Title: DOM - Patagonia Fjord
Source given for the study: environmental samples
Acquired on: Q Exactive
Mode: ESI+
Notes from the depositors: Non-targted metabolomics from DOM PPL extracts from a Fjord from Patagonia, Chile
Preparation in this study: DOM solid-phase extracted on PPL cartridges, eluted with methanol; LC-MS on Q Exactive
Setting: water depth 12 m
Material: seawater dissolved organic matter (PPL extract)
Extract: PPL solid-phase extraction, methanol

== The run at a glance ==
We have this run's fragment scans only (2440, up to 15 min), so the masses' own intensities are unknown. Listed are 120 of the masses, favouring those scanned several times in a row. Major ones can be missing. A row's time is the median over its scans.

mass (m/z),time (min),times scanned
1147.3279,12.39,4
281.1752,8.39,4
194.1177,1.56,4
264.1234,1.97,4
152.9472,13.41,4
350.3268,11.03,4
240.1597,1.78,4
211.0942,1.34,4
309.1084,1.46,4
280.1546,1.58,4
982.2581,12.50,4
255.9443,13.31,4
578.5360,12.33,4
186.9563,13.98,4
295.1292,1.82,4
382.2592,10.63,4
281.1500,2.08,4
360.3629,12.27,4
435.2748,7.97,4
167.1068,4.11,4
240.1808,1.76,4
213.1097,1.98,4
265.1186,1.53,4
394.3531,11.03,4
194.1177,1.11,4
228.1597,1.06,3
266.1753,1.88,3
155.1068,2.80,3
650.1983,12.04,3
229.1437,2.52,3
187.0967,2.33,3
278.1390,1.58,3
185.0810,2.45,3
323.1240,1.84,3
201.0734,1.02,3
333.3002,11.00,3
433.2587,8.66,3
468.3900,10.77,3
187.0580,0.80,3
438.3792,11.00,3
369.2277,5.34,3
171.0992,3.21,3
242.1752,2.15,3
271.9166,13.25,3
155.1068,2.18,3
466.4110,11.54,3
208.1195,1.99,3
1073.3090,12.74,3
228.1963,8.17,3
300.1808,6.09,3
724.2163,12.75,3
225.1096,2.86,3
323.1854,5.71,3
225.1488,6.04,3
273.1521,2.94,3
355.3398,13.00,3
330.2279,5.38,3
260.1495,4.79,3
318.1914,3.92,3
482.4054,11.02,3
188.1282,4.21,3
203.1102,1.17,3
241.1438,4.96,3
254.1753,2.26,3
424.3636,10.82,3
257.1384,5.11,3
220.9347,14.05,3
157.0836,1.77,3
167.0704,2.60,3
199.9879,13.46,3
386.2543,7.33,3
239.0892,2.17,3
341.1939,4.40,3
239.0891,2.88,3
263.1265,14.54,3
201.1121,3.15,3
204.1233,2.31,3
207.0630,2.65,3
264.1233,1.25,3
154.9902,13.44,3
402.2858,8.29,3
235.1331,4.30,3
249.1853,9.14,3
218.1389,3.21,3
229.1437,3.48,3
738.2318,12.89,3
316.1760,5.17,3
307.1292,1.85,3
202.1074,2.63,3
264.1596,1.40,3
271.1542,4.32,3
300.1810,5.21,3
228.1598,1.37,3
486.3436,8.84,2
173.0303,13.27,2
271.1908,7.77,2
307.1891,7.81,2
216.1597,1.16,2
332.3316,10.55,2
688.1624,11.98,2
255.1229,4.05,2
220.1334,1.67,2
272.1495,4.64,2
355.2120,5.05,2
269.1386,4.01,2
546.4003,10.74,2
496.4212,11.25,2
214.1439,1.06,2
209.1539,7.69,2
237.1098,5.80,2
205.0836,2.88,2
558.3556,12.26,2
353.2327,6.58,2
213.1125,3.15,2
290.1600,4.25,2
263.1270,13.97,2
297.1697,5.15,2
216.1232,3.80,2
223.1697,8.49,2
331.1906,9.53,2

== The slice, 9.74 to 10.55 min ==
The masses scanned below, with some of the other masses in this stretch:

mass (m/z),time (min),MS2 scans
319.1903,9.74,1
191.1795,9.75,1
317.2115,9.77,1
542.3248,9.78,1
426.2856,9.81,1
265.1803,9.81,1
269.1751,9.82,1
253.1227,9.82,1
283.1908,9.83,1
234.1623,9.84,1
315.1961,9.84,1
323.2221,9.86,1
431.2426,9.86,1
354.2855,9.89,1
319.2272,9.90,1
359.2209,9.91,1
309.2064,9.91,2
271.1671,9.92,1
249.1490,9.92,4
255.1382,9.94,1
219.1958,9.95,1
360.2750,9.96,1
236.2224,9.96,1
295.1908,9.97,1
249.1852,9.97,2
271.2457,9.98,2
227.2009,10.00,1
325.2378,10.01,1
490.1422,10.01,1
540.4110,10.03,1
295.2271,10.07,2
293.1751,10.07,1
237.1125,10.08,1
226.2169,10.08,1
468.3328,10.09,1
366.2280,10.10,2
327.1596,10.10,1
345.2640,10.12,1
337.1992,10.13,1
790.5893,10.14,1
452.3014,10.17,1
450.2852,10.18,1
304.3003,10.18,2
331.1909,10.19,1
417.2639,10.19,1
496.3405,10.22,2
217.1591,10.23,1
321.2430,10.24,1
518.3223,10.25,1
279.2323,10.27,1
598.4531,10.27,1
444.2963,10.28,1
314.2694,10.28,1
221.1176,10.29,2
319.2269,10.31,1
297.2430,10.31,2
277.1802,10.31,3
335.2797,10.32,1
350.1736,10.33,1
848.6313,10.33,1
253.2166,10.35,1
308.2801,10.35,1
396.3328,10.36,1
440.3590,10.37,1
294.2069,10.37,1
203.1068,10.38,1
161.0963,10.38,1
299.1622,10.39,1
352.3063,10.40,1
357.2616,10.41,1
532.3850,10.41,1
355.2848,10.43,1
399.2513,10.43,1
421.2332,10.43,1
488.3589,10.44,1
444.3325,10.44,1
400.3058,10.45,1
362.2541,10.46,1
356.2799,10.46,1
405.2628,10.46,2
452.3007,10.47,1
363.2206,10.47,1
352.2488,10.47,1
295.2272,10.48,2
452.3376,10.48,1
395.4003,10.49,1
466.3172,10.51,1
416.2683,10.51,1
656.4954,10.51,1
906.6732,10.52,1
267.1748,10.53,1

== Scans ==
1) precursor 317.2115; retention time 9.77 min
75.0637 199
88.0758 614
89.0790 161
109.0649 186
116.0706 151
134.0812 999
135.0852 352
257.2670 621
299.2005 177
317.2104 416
C20H29O3+; most likely C20H28O3 as [M+H]+. No structure assigned.

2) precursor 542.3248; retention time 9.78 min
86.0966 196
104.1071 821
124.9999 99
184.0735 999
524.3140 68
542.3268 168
Level 3: LPC 20:5 | C28H48NO7P | [M+H]+. The chain is known only by its carbons and double bonds.
Peak formulas, by exact mass:
m/z 86.0966 C5H12N+
m/z 104.1071 C5H14NO+
m/z 124.9999 C2H6O4P+
m/z 184.0735 C5H15NO4P+
m/z 524.3140 C28H47NO6P+
m/z 542.3268 C28H49NO7P+ precursor

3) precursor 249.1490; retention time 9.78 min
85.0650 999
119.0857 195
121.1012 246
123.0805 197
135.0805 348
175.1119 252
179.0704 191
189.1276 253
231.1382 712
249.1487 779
C15H21O3+; most likely C15H20O3 as [M+H]+. No structure assigned. Confidence 0.85.
Peak formulas, by exact mass:
m/z 85.0650 C5H9O+
m/z 119.0857 C9H11+
m/z 175.1119 C12H15O+
m/z 179.0704 C10H11O3+
m/z 189.1276 C13H17O+
m/z 231.1382 C15H19O2+
m/z 249.1487 C15H21O3+ precursor

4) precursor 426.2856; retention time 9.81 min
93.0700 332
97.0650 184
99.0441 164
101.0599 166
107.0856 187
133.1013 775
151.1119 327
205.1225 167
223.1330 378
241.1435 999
Composition C23H40NO6+; not identified further. Confidence 0.97.
Peak formulas, by exact mass:
m/z 93.0700 C7H9+
m/z 97.0650 C6H9O+
m/z 99.0441 C5H7O2+
m/z 101.0599 C5H9O2+
m/z 107.0856 C8H11+
m/z 151.1119 C10H15O+
m/z 205.1225 C13H17O2+
m/z 223.1330 C13H19O3+
m/z 241.1435 C13H21O4+

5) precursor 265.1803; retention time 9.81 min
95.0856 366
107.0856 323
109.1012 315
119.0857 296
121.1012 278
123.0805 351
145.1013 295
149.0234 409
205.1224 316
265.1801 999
Composition C16H25O3+; not identified further. Confidence 0.99.
Peak formulas, by exact mass:
m/z 95.0856 C7H11+
m/z 107.0856 C8H11+
m/z 109.1012 C8H13+
m/z 119.0857 C9H11+
m/z 205.1224 C13H17O2+
m/z 265.1801 C16H25O3+ precursor

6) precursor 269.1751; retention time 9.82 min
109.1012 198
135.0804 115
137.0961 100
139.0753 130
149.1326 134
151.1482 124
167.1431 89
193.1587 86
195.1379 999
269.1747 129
C15H25O4+; most likely C15H24O4 as [M+H]+. No structure assigned. Confidence 0.91.
Peak formulas, by exact mass:
m/z 109.1012 C8H13+
m/z 137.0961 C9H13O+
m/z 139.0753 C8H11O2+
m/z 149.1326 C11H17+
m/z 151.1482 C11H19+
m/z 167.1431 C11H19O+
m/z 193.1587 C13H21O+
m/z 195.1379 C12H19O2+
m/z 269.1747 C15H25O4+ precursor

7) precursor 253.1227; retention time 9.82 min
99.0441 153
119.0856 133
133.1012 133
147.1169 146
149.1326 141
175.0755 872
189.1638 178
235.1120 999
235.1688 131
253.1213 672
C17H17O2+; most likely C17H16O2 as [M+H]+. No structure assigned. Confidence 0.96.
Peak formulas, by exact mass:
m/z 99.0441 C5H7O2+
m/z 119.0856 C9H11+
m/z 175.0755 C11H11O2+
m/z 235.1120 C17H15O+
m/z 253.1213 C17H17O2+ precursor

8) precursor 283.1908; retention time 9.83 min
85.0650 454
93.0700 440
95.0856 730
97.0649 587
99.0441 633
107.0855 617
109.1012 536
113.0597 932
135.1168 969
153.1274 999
Composition C16H27O4+; not identified further. Confidence 1.00.
Peak formulas, by exact mass:
m/z 85.0650 C5H9O+
m/z 93.0700 C7H9+
m/z 95.0856 C7H11+
m/z 97.0649 C6H9O+
m/z 99.0441 C5H7O2+
m/z 107.0855 C8H11+
m/z 109.1012 C8H13+
m/z 113.0597 C6H9O2+
m/z 135.1168 C10H15+
m/z 153.1274 C10H17O+

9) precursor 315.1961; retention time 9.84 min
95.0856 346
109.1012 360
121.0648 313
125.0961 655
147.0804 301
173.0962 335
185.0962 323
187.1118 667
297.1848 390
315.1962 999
Composition C20H27O3+; not identified further. Confidence 1.00.
Peak formulas, by exact mass:
m/z 95.0856 C7H11+
m/z 109.1012 C8H13+
m/z 121.0648 C8H9O+
m/z 125.0961 C8H13O+
m/z 147.0804 C10H11O+
m/z 173.0962 C12H13O+
m/z 185.0962 C13H13O+
m/z 187.1118 C13H15O+
m/z 297.1848 C20H25O2+
m/z 315.1962 C20H27O3+ precursor

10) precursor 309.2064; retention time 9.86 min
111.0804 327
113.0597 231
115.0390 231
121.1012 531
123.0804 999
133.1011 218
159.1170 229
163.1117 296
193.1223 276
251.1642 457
Composition C18H29O4+; not identified further. Confidence 0.96.
Peak formulas, by exact mass:
m/z 111.0804 C7H11O+
m/z 113.0597 C6H9O2+
m/z 115.0390 C5H7O3+
m/z 159.1170 C12H15+
m/z 163.1117 C11H15O+
m/z 193.1223 C12H17O2+
m/z 251.1642 C15H23O3+

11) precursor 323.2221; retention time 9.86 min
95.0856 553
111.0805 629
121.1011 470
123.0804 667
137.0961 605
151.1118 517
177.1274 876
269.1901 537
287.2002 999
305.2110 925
Composition C19H31O4+; not identified further. Confidence 0.99.
Peak formulas, by exact mass:
m/z 95.0856 C7H11+
m/z 111.0805 C7H11O+
m/z 137.0961 C9H13O+
m/z 151.1118 C10H15O+
m/z 177.1274 C12H17O+
m/z 269.1901 C19H25O+
m/z 287.2002 C19H27O2+
m/z 305.2110 C19H29O3+

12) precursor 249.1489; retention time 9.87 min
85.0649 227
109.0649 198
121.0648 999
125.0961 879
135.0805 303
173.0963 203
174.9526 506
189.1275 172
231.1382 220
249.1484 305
Composition C15H21O3+; not identified further. Confidence 1.00.
Peak formulas, by exact mass:
m/z 85.0649 C5H9O+
m/z 109.0649 C7H9O+
m/z 121.0648 C8H9O+
m/z 125.0961 C8H13O+
m/z 173.0963 C12H13O+
m/z 189.1275 C13H17O+
m/z 231.1382 C15H19O2+
m/z 249.1484 C15H21O3+ precursor

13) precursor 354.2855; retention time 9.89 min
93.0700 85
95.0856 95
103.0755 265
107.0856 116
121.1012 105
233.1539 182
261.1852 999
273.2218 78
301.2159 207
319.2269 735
Fragments with one fitting formula: 107.0856 C8H11+, 103.0755 C5H11O2+, 95.0856 C7H11+, 93.0700 C7H9+. No confident formula. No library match.

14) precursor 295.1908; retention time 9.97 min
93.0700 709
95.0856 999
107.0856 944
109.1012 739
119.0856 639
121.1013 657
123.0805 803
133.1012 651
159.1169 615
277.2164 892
C17H27O4+; most likely C17H26O4 as [M+H]+. No structure assigned. Confidence 0.90.
Peak formulas, by exact mass:
m/z 93.0700 C7H9+
m/z 95.0856 C7H11+
m/z 107.0856 C8H11+
m/z 109.1012 C8H13+
m/z 119.0856 C9H11+
m/z 159.1169 C12H15+

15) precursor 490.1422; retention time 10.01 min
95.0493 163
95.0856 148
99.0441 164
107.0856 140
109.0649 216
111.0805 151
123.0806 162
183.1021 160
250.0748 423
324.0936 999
Fragments with one fitting formula: 111.0805 C7H11O+, 109.0649 C7H9O+, 107.0856 C8H11+, 99.0441 C5H7O2+, 95.0856 C7H11+, 95.0493 C6H7O+. Tentative formulas, best first: C27H25NO6P+ 0.21. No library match.

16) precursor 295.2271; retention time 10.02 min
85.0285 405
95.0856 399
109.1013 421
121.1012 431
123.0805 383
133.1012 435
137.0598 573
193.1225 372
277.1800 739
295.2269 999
C18H31O3+; most likely C18H30O3 as [M+H]+. No structure assigned. Confidence 0.84.
Peak formulas, by exact mass:
m/z 85.0285 C4H5O2+
m/z 95.0856 C7H11+
m/z 109.1013 C8H13+
m/z 137.0598 C8H9O2+
m/z 193.1225 C12H17O2+
m/z 295.2269 C18H31O3+ precursor

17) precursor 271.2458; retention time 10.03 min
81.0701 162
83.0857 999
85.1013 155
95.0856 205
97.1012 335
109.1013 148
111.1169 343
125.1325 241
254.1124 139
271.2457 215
Ion formula probably C17H35S+. Confidence 0.83.
Peak formulas, by exact mass:
m/z 81.0701 C6H9+
m/z 83.0857 C6H11+
m/z 85.1013 C6H13+
m/z 95.0856 C7H11+
m/z 97.1012 C7H13+
m/z 109.1013 C8H13+
m/z 111.1169 C8H15+
m/z 125.1325 C9H17+
m/z 271.2457 C17H35S+ precursor

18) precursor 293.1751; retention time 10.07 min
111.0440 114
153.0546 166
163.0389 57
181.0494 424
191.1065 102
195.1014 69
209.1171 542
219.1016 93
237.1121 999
C17H25O4+; most likely C17H24O4 as [M+H]+. No structure assigned. Confidence 0.84.
Peak formulas, by exact mass:
m/z 111.0440 C6H7O2+
m/z 153.0546 C8H9O3+
m/z 163.0389 C9H7O3+
m/z 181.0494 C9H9O4+
m/z 191.1065 C12H15O2+
m/z 195.1014 C11H15O3+
m/z 209.1171 C12H17O3+
m/z 219.1016 C13H15O3+
m/z 237.1121 C13H17O4+

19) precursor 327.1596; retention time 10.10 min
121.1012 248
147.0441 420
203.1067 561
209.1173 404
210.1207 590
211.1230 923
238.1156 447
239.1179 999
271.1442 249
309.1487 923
Precursor loses H2O to 309.1487. No confident formula. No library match.

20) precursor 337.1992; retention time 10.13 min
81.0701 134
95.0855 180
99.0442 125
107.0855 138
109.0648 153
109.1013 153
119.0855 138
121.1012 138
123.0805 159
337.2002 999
C17H30NaO5+; most likely C17H30O5 as [M+Na]+. No structure assigned. Another ion of the same compound would help confirm this. Confidence 0.78.
Peak formulas, by exact mass:
m/z 81.0701 C6H9+
m/z 95.0855 C7H11+
m/z 99.0442 C5H7O2+
m/z 107.0855 C8H11+
m/z 109.0648 C7H9O+
m/z 109.1013 C8H13+
m/z 119.0855 C9H11+
m/z 337.2002 C17H30NaO5+ precursor

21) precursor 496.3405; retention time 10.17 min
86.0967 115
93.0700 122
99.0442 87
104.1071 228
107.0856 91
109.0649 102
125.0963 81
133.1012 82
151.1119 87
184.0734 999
LPC 16:0, C24H50NO7P, [M+H]+; lysophosphatidylcholine by its class-specific fragments.
Peak formulas, by exact mass:
m/z 86.0967 C5H12N+
m/z 93.0700 C7H9+
m/z 99.0442 C5H7O2+
m/z 104.1071 C5H14NO+
m/z 107.0856 C8H11+
m/z 109.0649 C7H9O+
m/z 125.0963 C8H13O+
m/z 151.1119 C10H15O+
m/z 184.0734 C5H15NO4P+

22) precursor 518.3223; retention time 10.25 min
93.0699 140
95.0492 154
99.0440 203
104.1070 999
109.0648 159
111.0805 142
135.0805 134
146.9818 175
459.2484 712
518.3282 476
Comes out with scan 21, and together they fit one molecule, C24H50NO7P, as [M+H]+ there and [M+Na]+ here. Tentatively the lipid LPC 16:0 (C24H50NO7P, [M+Na]+). Confidence 0.61.
Peak formulas, by exact mass:
m/z 93.0699 C7H9+
m/z 95.0492 C6H7O+
m/z 99.0440 C5H7O2+
m/z 104.1070 C5H14NO+
m/z 109.0648 C7H9O+
m/z 111.0805 C7H11O+
m/z 146.9818 C2H5NaO4P+
m/z 459.2484 C21H41NaO7P+

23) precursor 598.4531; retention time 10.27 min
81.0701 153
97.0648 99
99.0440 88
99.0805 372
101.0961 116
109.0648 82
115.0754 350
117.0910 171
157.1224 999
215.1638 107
C30H64NO10+; most likely C30H60O10 as [M+NH4]+. No structure assigned. Confidence 0.81.
Peak formulas, by exact mass:
m/z 81.0701 C6H9+
m/z 97.0648 C6H9O+
m/z 99.0440 C5H7O2+
m/z 99.0805 C6H11O+
m/z 101.0961 C6H13O+
m/z 109.0648 C7H9O+
m/z 115.0754 C6H11O2+
m/z 117.0910 C6H13O2+
m/z 157.1224 C9H17O2+
m/z 215.1638 C12H23O3+
Possible structures for C30H60O10 [M+NH4]+ (probability):
9% C=CCOCC(C)OCC(C)OCC(C)OCC(C)OCC(C)OCC(C)OCC(C)OCC(C)OCC(C)O (in silico)
5% 1,5,9,13,17,21,25,29,33,37-decaoxacyclotetracontane, C1COCCCOCCCOCCCOCCCOCCCOCCCOCCCOCCCOCCCOC1
3% C=CCOC(C)COC(C)COC(C)COC(C)COC(C)COC(C)COC(C)COC(C)COC(C)CO (in silico)
83% something else

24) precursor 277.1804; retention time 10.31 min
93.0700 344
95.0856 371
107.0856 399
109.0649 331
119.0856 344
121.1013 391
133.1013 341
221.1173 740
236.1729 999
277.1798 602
Composition C17H25O3+; not identified further. Confidence 1.00.
Peak formulas, by exact mass:
m/z 93.0700 C7H9+
m/z 95.0856 C7H11+
m/z 107.0856 C8H11+
m/z 109.0649 C7H9O+
m/z 119.0856 C9H11+
m/z 221.1173 C13H17O3+
m/z 277.1798 C17H25O3+ precursor

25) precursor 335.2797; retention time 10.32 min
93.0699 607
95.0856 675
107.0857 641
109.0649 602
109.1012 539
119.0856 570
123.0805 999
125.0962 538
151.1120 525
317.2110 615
C18H39O5+; most likely C18H38O5 as [M+H]+. No structure assigned. Confidence 0.89. Likely class: Organooxygen compounds. A better scan would help confirm this.
Peak formulas, by exact mass:
m/z 93.0699 C7H9+
m/z 95.0856 C7H11+
m/z 107.0857 C8H11+
m/z 109.0649 C7H9O+
m/z 109.1012 C8H13+
m/z 119.0856 C9H11+
m/z 125.0962 C8H13O+
m/z 151.1120 C10H15O+

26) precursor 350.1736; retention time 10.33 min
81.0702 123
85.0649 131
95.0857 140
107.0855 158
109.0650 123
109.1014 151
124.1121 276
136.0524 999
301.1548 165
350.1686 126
Fragments with one fitting formula: 124.1121 C8H14N+, 109.1014 C8H13+, 109.0650 C7H9O+, 107.0855 C8H11+, 95.0857 C7H11+, 85.0649 C5H9O+, 81.0702 C6H9+. No confident formula. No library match.

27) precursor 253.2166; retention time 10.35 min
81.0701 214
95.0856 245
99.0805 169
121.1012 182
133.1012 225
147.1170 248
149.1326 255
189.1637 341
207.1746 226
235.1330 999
Composition C16H29O2+; not identified further. Confidence 1.00.
Peak formulas, by exact mass:
m/z 81.0701 C6H9+
m/z 95.0856 C7H11+
m/z 99.0805 C6H11O+
m/z 149.1326 C11H17+
m/z 189.1637 C14H21+
m/z 207.1746 C14H23O+

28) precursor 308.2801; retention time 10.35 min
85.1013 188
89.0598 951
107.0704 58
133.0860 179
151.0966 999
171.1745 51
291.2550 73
Tentatively 2-[2-(2-decoxyethoxy)ethoxy]ethanol, CCCCCCCCCCOCCOCCOCCO or a related isomer (C16H34O4, [M+NH4]+). Confidence 0.56.
Peak formulas, by exact mass:
m/z 85.1013 C6H13+
m/z 107.0704 C4H11O3+
m/z 151.0966 C6H15O4+

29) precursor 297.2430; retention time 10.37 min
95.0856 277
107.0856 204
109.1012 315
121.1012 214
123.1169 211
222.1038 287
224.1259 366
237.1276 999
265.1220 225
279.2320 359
C18H33O3+; most likely C18H32O3 as [M+H]+. No structure assigned. Confidence 0.74.
Peak formulas, by exact mass:
m/z 95.0856 C7H11+
m/z 107.0856 C8H11+
m/z 109.1012 C8H13+
m/z 123.1169 C9H15+
m/z 279.2320 C18H31O2+

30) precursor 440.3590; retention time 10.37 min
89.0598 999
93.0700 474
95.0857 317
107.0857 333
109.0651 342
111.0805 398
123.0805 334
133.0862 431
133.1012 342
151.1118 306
C22H50NO7+; most likely C22H46O7 as [M+NH4]+. No structure assigned. Confidence 0.92. Likely class: Organooxygen compounds. A better scan would help confirm this.
Peak formulas, by exact mass:
m/z 89.0598 C4H9O2+
m/z 93.0700 C7H9+
m/z 95.0857 C7H11+
m/z 107.0857 C8H11+
m/z 109.0651 C7H9O+
m/z 111.0805 C7H11O+
m/z 151.1118 C10H15O+
Possible structures for C22H46O7 [M+NH4]+ (probability):
41% CCCCCCCCCCOCCOCCOCCOCCOCCOCCO
5% CC(C)CCCCCCCOCCOCCOCCOCCOCCOCCO
54% something else

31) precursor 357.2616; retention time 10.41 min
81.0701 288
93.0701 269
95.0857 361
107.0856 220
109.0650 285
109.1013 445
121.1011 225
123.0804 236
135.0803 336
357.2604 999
C18H38NaO5+; most likely C18H38O5 as [M+Na]+. No structure assigned. Another ion of the same compound would help confirm this. Confidence 0.86.
Peak formulas, by exact mass:
m/z 81.0701 C6H9+
m/z 93.0701 C7H9+
m/z 95.0857 C7H11+
m/z 107.0856 C8H11+
m/z 109.0650 C7H9O+
m/z 109.1013 C8H13+
m/z 357.2604 C18H38NaO5+ precursor

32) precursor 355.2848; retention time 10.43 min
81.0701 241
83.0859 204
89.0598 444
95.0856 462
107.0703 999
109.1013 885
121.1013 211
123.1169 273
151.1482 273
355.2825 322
Tentatively the lipid MG 18:2 (C21H38O4, [M+H]+). Confidence 0.51.
Peak formulas, by exact mass:
m/z 81.0701 C6H9+
m/z 83.0859 C6H11+
m/z 95.0856 C7H11+
m/z 107.0703 C4H11O3+
m/z 109.1013 C8H13+
m/z 123.1169 C9H15+
m/z 151.1482 C11H19+
m/z 355.2825 C21H39O4+ precursor

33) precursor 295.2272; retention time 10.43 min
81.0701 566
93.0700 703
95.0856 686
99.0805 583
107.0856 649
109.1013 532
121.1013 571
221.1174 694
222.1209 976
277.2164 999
C18H31O3+; most likely C18H30O3 as [M+H]+. No structure assigned. Confidence 0.84.
Peak formulas, by exact mass:
m/z 81.0701 C6H9+
m/z 93.0700 C7H9+
m/z 95.0856 C7H11+
m/z 99.0805 C6H11O+
m/z 107.0856 C8H11+
m/z 109.1013 C8H13+
m/z 277.2164 C18H29O2+

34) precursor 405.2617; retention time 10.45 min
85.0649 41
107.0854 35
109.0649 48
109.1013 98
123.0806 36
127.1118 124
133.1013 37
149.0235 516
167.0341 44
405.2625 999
Tentatively Triton X-45(n=4), CC(C)(C)CC(C)(C)c1ccc(OCCOCCOCCOCCO)cc1 or a related isomer (C22H38O5, [M+Na]+). Confidence 0.51. Likely class: Benzene and substituted derivatives. Another ion of the same compound would help confirm this.
Peak formulas, by exact mass:
m/z 85.0649 C5H9O+
m/z 107.0854 C8H11+
m/z 109.0649 C7H9O+
m/z 109.1013 C8H13+
m/z 127.1118 C8H15O+
m/z 149.0235 C8H5O3+
m/z 167.0341 C8H7O4+
m/z 405.2625 C22H38NaO5+ precursor

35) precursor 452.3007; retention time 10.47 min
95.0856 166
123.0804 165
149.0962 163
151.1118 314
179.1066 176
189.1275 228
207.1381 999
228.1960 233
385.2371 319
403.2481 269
Composition C25H42NO6+; not identified further. Confidence 0.99.
Peak formulas, by exact mass:
m/z 95.0856 C7H11+
m/z 151.1118 C10H15O+
m/z 179.1066 C11H15O2+
m/z 189.1275 C13H17O+
m/z 207.1381 C13H19O2+
m/z 228.1960 C13H26NO2+
m/z 385.2371 C24H33O4+
m/z 403.2481 C24H35O5+

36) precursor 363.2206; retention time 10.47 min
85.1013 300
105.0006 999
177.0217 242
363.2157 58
C18H35O5S+; most likely C18H34O5S as [M+H]+. No structure assigned. Confidence 0.95. Likely class: Carboxylic acids and derivatives.
Peak formulas, by exact mass:
m/z 85.1013 C6H13+
m/z 105.0006 C3H5O2S+
m/z 177.0217 C6H9O4S+
Possible structures for C18H34O5S [M+H]+ (probability):
12% CCCCCCCCCCCCOC(=O)CCS(=O)CCC(=O)O (in silico)
88% something else

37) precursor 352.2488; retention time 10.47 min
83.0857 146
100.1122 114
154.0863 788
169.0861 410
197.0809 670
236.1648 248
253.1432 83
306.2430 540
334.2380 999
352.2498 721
Composition C20H34NO4+; not identified further. Confidence 1.00.
Peak formulas, by exact mass:
m/z 83.0857 C6H11+
m/z 100.1122 C6H14N+
m/z 154.0863 C8H12NO2+
m/z 169.0861 C9H13O3+
m/z 197.0809 C10H13O4+
m/z 236.1648 C14H22NO2+
m/z 253.1432 C14H21O4+
m/z 306.2430 C19H32NO2+
m/z 334.2380 C20H32NO3+
m/z 352.2498 C20H34NO4+ precursor

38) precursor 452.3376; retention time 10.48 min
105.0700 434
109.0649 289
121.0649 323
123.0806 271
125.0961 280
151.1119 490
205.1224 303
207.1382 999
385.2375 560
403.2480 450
Ion formula probably C26H46NO5+. Confidence 0.79.
Peak formulas, by exact mass:
m/z 105.0700 C8H9+
m/z 109.0649 C7H9O+
m/z 121.0649 C8H9O+
m/z 125.0961 C8H13O+
m/z 151.1119 C10H15O+
m/z 205.1224 C13H17O2+
m/z 207.1382 C13H19O2+

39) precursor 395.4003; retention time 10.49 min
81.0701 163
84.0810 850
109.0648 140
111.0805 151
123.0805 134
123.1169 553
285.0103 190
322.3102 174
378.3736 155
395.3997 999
Ion formula probably C25H51N2O+. Confidence 0.60.
Peak formulas, by exact mass:
m/z 81.0701 C6H9+
m/z 84.0810 C5H10N+
m/z 109.0648 C7H9O+
m/z 111.0805 C7H11O+
m/z 123.1169 C9H15+
m/z 322.3102 C21H40NO+
m/z 378.3736 C25H48NO+
m/z 395.3997 C25H51N2O+ precursor
Possible structures for C25H50N2O [M+H]+ (probability):
10% N-(2,2,6,6-tetramethylpiperidin-4-yl)hexadecanamide, CCCCCCCCCCCCCCCC(=O)NC1CC(C)(C)NC(C)(C)C1
4% CCC(C)(CC)CC(C)(C(=O)NC1CC(C)(C)NC(C)(C)C1)C(C)(CC)CC
86% something else

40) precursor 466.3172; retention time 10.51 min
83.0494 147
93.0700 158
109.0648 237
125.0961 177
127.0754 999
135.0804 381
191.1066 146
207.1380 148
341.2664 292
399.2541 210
C26H44NO6+; most likely C26H40O6 as [M+NH4]+. No structure assigned. Confidence 0.98.
Peak formulas, by exact mass:
m/z 83.0494 C5H7O+
m/z 93.0700 C7H9+
m/z 109.0648 C7H9O+
m/z 125.0961 C8H13O+
m/z 127.0754 C7H11O2+
m/z 191.1066 C12H15O2+
m/z 207.1380 C13H19O2+
m/z 399.2541 C25H35O4+

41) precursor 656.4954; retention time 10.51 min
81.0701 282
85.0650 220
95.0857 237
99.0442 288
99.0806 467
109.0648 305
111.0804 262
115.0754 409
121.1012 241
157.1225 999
C33H70NO11+; most likely C33H66O11 as [M+NH4]+. No structure assigned. Confidence 0.86.
Peak formulas, by exact mass:
m/z 81.0701 C6H9+
m/z 85.0650 C5H9O+
m/z 95.0857 C7H11+
m/z 99.0442 C5H7O2+
m/z 99.0806 C6H11O+
m/z 109.0648 C7H9O+
m/z 111.0804 C7H11O+
m/z 115.0754 C6H11O2+
m/z 157.1225 C9H17O2+
Possible structures for C33H66O11 [M+NH4]+ (probability):
7% C=CCOCC(C)OCC(C)OCC(C)OCC(C)OCC(C)OCC(C)OCC(C)OCC(C)OCC(C)OCC(C)O (in silico)
4% C=CCOC(C)COC(C)COC(C)COC(C)COC(C)COC(C)COC(C)COC(C)COC(C)COC(C)CO (in silico)
89% something else

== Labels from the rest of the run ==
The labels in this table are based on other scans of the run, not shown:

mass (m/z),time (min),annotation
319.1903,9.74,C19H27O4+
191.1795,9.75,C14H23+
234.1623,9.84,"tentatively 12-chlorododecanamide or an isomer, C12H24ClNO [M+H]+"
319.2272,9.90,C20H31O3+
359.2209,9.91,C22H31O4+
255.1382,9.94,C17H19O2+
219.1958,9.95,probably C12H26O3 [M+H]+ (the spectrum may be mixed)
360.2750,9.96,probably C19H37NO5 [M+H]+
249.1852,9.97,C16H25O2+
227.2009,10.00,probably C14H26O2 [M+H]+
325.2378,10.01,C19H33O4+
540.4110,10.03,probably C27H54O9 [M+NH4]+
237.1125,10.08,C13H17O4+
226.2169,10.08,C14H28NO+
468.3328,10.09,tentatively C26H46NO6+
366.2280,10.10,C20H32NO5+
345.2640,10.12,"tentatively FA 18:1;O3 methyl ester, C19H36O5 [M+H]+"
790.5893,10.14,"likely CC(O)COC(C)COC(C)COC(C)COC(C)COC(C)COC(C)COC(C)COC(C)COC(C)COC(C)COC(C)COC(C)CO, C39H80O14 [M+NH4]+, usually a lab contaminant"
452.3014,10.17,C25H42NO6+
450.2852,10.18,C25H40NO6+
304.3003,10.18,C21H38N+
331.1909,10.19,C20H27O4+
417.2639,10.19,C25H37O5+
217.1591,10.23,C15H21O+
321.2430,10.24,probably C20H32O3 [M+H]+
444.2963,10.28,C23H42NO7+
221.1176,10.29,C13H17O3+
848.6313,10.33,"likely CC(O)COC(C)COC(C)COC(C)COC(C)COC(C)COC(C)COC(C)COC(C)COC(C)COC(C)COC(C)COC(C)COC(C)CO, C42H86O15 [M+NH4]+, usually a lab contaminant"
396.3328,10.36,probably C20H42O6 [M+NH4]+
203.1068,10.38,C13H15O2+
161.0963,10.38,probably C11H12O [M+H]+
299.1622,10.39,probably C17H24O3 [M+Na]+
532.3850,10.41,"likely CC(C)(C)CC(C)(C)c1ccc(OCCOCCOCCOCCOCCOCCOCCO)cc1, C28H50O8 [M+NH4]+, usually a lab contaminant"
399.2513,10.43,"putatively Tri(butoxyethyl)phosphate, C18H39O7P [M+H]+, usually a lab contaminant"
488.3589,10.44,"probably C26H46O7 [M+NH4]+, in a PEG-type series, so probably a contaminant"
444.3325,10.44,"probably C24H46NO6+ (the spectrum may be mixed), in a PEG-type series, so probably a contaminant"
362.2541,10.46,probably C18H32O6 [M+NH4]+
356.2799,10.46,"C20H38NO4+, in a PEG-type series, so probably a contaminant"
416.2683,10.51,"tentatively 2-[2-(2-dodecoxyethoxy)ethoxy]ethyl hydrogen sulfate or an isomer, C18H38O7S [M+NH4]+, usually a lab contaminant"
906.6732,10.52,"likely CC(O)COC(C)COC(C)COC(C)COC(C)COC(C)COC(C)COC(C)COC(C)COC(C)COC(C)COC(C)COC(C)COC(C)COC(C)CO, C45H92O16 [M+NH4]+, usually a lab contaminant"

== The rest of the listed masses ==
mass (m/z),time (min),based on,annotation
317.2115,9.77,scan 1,probably C20H28O3 [M+H]+
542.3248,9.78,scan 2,"LPC 20:5, C28H48NO7P [M+H]+"
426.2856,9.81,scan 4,C23H40NO6+
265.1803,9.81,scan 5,C16H25O3+
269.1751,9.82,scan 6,probably C15H24O4 [M+H]+
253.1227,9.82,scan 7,probably C17H16O2 [M+H]+
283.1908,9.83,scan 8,C16H27O4+
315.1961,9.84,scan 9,C20H27O3+
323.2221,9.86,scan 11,C19H31O4+
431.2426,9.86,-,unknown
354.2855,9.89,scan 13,unknown
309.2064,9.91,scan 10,C18H29O4+
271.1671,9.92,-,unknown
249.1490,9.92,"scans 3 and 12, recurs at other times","probably C15H20O3 [M+H]+ (perhaps background, or a peak's tail)"
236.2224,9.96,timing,probably [M+NH4]+ of the molecule that gives 219.1958 (C12H26O3)
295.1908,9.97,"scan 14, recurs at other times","probably C17H26O4 [M+H]+ (perhaps background, or a peak's tail)"
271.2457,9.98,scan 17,tentatively C17H35S+
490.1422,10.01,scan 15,unknown
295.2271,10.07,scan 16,probably C18H30O3 [M+H]+
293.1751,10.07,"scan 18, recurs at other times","probably C17H24O4 [M+H]+ (perhaps background, or a peak's tail)"
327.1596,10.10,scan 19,unknown
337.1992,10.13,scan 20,probably C17H30O5 [M+Na]+
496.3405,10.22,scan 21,"LPC 16:0, C24H50NO7P [M+H]+"
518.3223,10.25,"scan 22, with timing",probably [M+Na]+ of the molecule that gives 496.3405 (LPC 16:0)
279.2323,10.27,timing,probably [M+H-H2O]+ of the molecule that gives 297.2430 (C18H32O3)
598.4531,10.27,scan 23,probably C30H60O10 [M+NH4]+
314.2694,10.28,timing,probably [M+NH4]+ of the molecule that gives 297.2430 (C18H32O3)
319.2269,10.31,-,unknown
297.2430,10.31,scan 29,probably C18H32O3 [M+H]+
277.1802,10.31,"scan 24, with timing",probably [M+H]+ of the molecule that gives 299.1622 (C17H24O3)
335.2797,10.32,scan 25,probably C18H38O5 [M+H]+
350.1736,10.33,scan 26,unknown
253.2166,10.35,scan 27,C16H29O2+
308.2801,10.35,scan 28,"tentatively 2-[2-(2-decoxyethoxy)ethoxy]ethanol or an isomer, C16H34O4 [M+NH4]+, usually a lab contaminant"
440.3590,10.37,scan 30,probably C22H46O7 [M+NH4]+
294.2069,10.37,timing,probably [M+NH4]+ of the molecule that gives 299.1622 (C17H24O3)
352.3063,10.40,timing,probably [M+NH4]+ of the molecule that gives 335.2797 (C18H38O5)
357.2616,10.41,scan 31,probably C18H38O5 [M+Na]+
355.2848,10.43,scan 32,"tentatively MG 18:2, C21H38O4 [M+H]+"
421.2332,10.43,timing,"probably [M+Na]+ of the molecule that gives 399.2513 (putatively Tri(butoxyethyl)phosphate), usually a lab contaminant"
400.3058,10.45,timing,"probably [M+NH4]+ of the molecule that gives 405.2628 (tentatively Triton X-45(n=4) or an isomer), usually a lab contaminant"
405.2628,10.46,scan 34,"tentatively Triton X-45(n=4) or an isomer, C22H38O5 [M+Na]+, usually a lab contaminant"
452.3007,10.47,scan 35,C25H42NO6+
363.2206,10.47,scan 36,probably C18H34O5S [M+H]+
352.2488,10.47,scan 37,C20H34NO4+
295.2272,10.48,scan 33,probably C18H30O3 [M+H]+
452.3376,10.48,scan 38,tentatively C26H46NO5+
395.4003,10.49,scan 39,tentatively C25H51N2O+
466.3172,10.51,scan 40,probably C26H40O6 [M+NH4]+
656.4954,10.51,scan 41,probably C33H66O11 [M+NH4]+
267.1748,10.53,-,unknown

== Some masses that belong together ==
- At 9.95 min, 2 masses probably come from one molecule, C12H26O3: 219.1958 [M+H]+ and 236.2224 [M+NH4]+.
- At 10.22 min, 2 masses probably come from one molecule, LPC 16:0 (C24H50NO7P): 496.3405 [M+H]+ and 518.3223 [M+Na]+.
- At 10.31 min, 3 masses probably come from one molecule, C18H32O3: 297.2430 [M+H]+, 314.2694 [M+NH4]+ and 279.2323 [M+H-H2O]+.
- At 10.32 min, 2 masses probably come from one molecule, C18H38O5: 335.2797 [M+H]+ and 352.3063 [M+NH4]+.
- At 10.39 min, 3 masses probably come from one molecule, C17H24O3: 299.1622 [M+Na]+, 277.1802 [M+H]+ and 294.2069 [M+NH4]+.
- At 10.43 min, 2 masses probably come from one molecule, putatively Tri(butoxyethyl)phosphate (C18H39O7P), usually a lab contaminant: 399.2513 [M+H]+ and 421.2332 [M+Na]+.
- At 10.46 min, 2 masses probably come from one molecule, tentatively Triton X-45(n=4) or an isomer (C22H38O5), usually a lab contaminant: 405.2628 [M+Na]+ and 400.3058 [M+NH4]+.